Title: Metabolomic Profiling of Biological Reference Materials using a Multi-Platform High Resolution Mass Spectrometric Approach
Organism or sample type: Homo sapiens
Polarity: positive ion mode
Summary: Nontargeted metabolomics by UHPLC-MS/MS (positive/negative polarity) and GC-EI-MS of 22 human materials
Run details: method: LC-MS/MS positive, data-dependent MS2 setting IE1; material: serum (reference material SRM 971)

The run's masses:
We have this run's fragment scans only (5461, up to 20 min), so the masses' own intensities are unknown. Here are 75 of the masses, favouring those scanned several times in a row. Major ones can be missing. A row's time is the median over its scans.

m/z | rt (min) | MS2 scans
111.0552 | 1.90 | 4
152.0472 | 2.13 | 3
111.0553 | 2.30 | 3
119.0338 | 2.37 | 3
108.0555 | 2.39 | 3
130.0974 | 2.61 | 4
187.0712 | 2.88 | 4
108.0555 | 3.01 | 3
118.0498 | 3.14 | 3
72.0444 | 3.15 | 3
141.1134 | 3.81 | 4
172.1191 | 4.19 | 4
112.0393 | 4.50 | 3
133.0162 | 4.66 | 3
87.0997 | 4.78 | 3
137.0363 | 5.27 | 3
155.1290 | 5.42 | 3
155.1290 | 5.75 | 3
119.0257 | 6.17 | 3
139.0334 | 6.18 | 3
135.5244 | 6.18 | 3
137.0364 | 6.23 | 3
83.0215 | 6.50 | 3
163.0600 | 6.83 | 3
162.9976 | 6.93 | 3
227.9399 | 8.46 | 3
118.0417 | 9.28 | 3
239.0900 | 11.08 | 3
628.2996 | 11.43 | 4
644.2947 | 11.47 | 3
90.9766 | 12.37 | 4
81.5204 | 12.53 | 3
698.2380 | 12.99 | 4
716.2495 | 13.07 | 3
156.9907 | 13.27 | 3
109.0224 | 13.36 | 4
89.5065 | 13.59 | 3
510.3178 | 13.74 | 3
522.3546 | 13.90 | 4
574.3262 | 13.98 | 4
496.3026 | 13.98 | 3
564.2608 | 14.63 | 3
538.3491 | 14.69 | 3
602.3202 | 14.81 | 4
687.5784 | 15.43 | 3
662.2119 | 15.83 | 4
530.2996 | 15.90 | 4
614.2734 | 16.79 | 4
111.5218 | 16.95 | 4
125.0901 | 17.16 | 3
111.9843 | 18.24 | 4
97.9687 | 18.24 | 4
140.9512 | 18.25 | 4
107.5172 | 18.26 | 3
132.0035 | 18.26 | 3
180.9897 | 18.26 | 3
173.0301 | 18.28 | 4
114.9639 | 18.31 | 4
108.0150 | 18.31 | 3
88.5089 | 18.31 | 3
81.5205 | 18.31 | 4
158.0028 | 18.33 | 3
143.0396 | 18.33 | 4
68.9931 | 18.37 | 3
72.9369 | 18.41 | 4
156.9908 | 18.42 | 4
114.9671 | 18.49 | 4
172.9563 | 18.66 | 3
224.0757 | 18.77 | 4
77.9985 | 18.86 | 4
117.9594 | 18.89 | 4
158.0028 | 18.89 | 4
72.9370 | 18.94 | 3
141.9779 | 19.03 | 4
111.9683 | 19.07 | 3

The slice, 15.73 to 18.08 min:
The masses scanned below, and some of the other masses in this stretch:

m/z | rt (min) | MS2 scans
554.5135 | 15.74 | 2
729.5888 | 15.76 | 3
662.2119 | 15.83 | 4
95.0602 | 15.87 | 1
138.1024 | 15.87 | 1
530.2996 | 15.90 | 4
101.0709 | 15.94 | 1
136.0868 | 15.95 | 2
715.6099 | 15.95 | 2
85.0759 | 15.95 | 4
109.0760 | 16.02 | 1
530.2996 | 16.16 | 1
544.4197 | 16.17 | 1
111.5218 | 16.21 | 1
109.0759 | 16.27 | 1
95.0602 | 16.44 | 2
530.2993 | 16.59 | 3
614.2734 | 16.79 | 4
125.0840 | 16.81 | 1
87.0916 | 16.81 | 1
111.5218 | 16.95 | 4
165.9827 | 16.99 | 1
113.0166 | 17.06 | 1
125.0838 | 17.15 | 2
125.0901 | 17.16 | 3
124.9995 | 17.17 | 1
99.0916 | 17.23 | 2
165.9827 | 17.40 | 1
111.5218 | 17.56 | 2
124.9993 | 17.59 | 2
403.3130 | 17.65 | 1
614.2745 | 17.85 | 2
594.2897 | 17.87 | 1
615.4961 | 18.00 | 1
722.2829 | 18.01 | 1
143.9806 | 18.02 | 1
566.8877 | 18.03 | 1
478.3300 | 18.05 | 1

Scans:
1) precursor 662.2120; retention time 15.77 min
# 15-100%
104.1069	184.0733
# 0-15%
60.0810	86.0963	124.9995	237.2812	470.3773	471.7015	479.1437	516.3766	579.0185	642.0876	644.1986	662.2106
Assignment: Formula C30H28FN9O8 ([M+H]+), rings plus double bonds: 21. No structure assigned.
Peak formulas, by exact mass:
m/z 86.0963 C5H12N+
m/z 104.1069 C5H14NO+
m/z 644.1986 C30H27FN9O7+ (loss of H2O)
m/z 662.2106 C30H29FN9O8+ (precursor)

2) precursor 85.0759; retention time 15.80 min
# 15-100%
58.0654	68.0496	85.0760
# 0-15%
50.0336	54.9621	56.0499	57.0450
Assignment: The ion is C4H9N2+.
Peak formulas, by exact mass:
m/z 56.0499 C3H6N+ (loss of CH3N)
m/z 57.0450 C2H5N2+ (loss of C2H4)
m/z 58.0654 C3H8N+ (loss of HCN)
m/z 68.0496 C4H6N+ (loss of NH3)
m/z 85.0760 C4H9N2+ (precursor)

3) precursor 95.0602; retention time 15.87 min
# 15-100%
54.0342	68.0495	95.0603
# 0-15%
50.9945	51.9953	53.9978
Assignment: The ion is C5H7N2+.
Peak formulas, by exact mass:
m/z 54.0342 C3H4N+ (loss of C2H3N)
m/z 68.0495 C4H6N+ (loss of HCN)
m/z 95.0603 C5H7N2+ (precursor)

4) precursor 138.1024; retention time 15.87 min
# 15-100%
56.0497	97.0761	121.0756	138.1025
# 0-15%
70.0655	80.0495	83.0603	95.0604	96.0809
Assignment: The ion is C7H12N3+.
Peak formulas, by exact mass:
m/z 56.0497 C3H6N+ (loss of C4H6N2)
m/z 70.0655 C4H8N+ (loss of C3H4N2)
m/z 80.0495 C5H6N+ (loss of C2H6N2)
m/z 83.0603 C4H7N2+ (loss of C3H5N)
m/z 95.0604 C5H7N2+ (loss of C2H5N)
m/z 96.0809 C6H10N+ (loss of CH2N2)
m/z 97.0761 C5H9N2+ (loss of C2H3N)
m/z 121.0756 C7H9N2+ (loss of NH3)
m/z 138.1025 C7H12N3+ (precursor)

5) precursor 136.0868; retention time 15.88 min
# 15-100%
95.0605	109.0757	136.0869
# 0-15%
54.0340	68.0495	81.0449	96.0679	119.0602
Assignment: The ion is C7H10N3+.
Peak formulas, by exact mass:
m/z 54.0340 C3H4N+ (loss of C4H6N2)
m/z 68.0495 C4H6N+ (loss of C3H4N2)
m/z 81.0449 C4H5N2+ (loss of C3H5N)
m/z 95.0605 C5H7N2+ (loss of C2H3N)
m/z 109.0757 C6H9N2+ (loss of HCN)
m/z 119.0602 C7H7N2+ (loss of NH3)
m/z 136.0869 C7H10N3+ (precursor)

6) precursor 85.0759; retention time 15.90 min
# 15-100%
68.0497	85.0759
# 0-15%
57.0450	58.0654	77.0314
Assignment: The ion is C4H9N2+.
Ranked candidates for C4H8N2 [M+H]+:
22% 4-aminobutanenitrile, N#CCCCN
4% 3,4-dihydro-2H-pyrrol-5-amine, NC1=NCCC1
74% none of these
Peak formulas, by exact mass:
m/z 57.0450 C2H5N2+ (loss of C2H4)
m/z 58.0654 C3H8N+ (loss of HCN)
m/z 68.0497 C4H6N+ (loss of NH3)
m/z 85.0759 C4H9N2+ (precursor)

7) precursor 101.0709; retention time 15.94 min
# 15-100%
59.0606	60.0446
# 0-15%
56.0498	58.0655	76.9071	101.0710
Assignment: The ion is C4H9N2O+.
Peak formulas, by exact mass:
m/z 56.0498 C3H6N+ (loss of CH3NO)
m/z 58.0655 C3H8N+ (loss of HNCO)
m/z 59.0606 C2H7N2+ (loss of C2H2O)
m/z 60.0446 C2H6NO+ (loss of C2H3N)
m/z 101.0710 C4H9N2O+ (precursor)

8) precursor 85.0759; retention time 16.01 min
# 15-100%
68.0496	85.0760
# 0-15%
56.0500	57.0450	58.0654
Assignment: The ion is C4H9N2+.
Ranked candidates for C4H8N2 [M+H]+:
11% 4-aminobutanenitrile, N#CCCCN
4% 2-methylpropane-1,3-diimine, CC(C=N)C=N
85% none of these
Peak formulas, by exact mass:
m/z 56.0500 C3H6N+ (loss of CH3N)
m/z 57.0450 C2H5N2+ (loss of C2H4)
m/z 58.0654 C3H8N+ (loss of HCN)
m/z 68.0496 C4H6N+ (loss of NH3)
m/z 85.0760 C4H9N2+ (precursor)

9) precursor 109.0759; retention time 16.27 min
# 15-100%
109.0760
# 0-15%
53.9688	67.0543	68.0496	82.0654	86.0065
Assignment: The ion is C6H9N2+. Class: Diazines.
Peak formulas, by exact mass:
m/z 67.0543 C5H7+ (loss of CH2N2)
m/z 68.0496 C4H6N+ (loss of C2H3N)
m/z 82.0654 C5H8N+ (loss of HCN)
m/z 109.0760 C6H9N2+ (precursor)

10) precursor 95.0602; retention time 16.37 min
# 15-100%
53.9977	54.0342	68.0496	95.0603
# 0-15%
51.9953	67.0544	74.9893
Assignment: The ion is C5H7N2+.
Peak formulas, by exact mass:
m/z 54.0342 C3H4N+ (loss of C2H3N)
m/z 68.0496 C4H6N+ (loss of HCN)
m/z 95.0603 C5H7N2+ (precursor)

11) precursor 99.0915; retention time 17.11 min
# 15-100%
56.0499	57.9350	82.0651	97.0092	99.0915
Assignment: The ion is C5H11N2+.
Peak formulas, by exact mass:
m/z 56.0499 C3H6N+ (loss of C2H5N)
m/z 82.0651 C5H8N+ (loss of NH3)
m/z 99.0915 C5H11N2+ (precursor)

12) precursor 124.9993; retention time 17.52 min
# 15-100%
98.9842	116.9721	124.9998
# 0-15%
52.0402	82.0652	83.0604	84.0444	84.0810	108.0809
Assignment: Likely inorganic or metal-containing ion. This scan alone may not settle the call.

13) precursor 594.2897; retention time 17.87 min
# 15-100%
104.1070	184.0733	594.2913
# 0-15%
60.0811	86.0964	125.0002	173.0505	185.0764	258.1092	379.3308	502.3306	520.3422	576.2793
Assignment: By mass alone: 104.1070 C5H14NO+, 86.0964 C5H12N+. No formula scored well. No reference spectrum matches.

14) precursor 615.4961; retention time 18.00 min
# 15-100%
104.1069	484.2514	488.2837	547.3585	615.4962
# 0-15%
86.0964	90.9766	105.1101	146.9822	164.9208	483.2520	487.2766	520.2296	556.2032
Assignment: By mass alone: 104.1069 C5H14NO+, 86.0964 C5H12N+. No formula scored well. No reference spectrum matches.

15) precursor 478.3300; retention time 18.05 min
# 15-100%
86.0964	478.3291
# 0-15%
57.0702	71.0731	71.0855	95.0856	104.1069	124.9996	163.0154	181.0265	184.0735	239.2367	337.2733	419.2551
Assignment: Lipid LPC 16:0 (C24H50NO7P, [M+H-H2O]+); chains and positions are not fixed.
Peak formulas, by exact mass:
m/z 57.0702 C4H9+
m/z 71.0855 C5H11+
m/z 86.0964 C5H12N+
m/z 104.1069 C5H14NO+
m/z 124.9996 C2H6O4P+
m/z 163.0154 C5H8O4P+
m/z 181.0265 C5H10O5P+
m/z 184.0735 C5H15NO4P+
m/z 337.2733 C21H37O3+
m/z 419.2551 C21H40O6P+ (loss of C3H9N)
m/z 478.3291 C24H49NO6P+ (precursor)

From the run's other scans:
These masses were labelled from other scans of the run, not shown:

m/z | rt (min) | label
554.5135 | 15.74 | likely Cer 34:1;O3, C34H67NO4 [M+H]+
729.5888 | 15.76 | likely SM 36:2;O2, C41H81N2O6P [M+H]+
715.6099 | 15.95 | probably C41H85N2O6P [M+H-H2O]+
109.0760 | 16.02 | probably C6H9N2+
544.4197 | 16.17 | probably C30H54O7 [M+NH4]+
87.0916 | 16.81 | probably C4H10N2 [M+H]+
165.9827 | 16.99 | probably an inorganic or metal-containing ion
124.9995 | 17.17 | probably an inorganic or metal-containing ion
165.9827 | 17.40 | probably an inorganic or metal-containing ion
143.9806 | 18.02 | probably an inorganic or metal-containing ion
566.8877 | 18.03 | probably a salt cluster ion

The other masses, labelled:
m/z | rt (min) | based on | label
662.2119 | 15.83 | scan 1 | probably C30H28FN9O8 [M+H]+
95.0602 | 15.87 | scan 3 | C5H7N2+
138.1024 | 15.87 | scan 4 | C7H12N3+
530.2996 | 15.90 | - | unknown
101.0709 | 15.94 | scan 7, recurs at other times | C4H9N2O+ (perhaps background, or a peak's tail)
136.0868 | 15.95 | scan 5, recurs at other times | C7H10N3+ (perhaps background, or a peak's tail)
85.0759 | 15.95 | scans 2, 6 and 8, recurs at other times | C4H9N2+ (perhaps background, or a peak's tail)
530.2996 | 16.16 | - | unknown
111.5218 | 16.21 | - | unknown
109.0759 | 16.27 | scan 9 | C6H9N2+
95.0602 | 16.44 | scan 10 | C5H7N2+
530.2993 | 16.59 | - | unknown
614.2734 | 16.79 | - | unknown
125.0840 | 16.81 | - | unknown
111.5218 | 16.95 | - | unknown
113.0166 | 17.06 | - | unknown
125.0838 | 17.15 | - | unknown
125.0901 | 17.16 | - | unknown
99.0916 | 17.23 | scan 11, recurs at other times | C5H11N2+ (perhaps background, or a peak's tail)
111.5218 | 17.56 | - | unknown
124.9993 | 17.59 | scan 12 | probably an inorganic or metal-containing ion
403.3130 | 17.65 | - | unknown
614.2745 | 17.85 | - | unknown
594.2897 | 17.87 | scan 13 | unknown
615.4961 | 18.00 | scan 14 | unknown
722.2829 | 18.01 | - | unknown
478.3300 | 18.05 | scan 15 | LPC 16:0, C24H50NO7P [M+H-H2O]+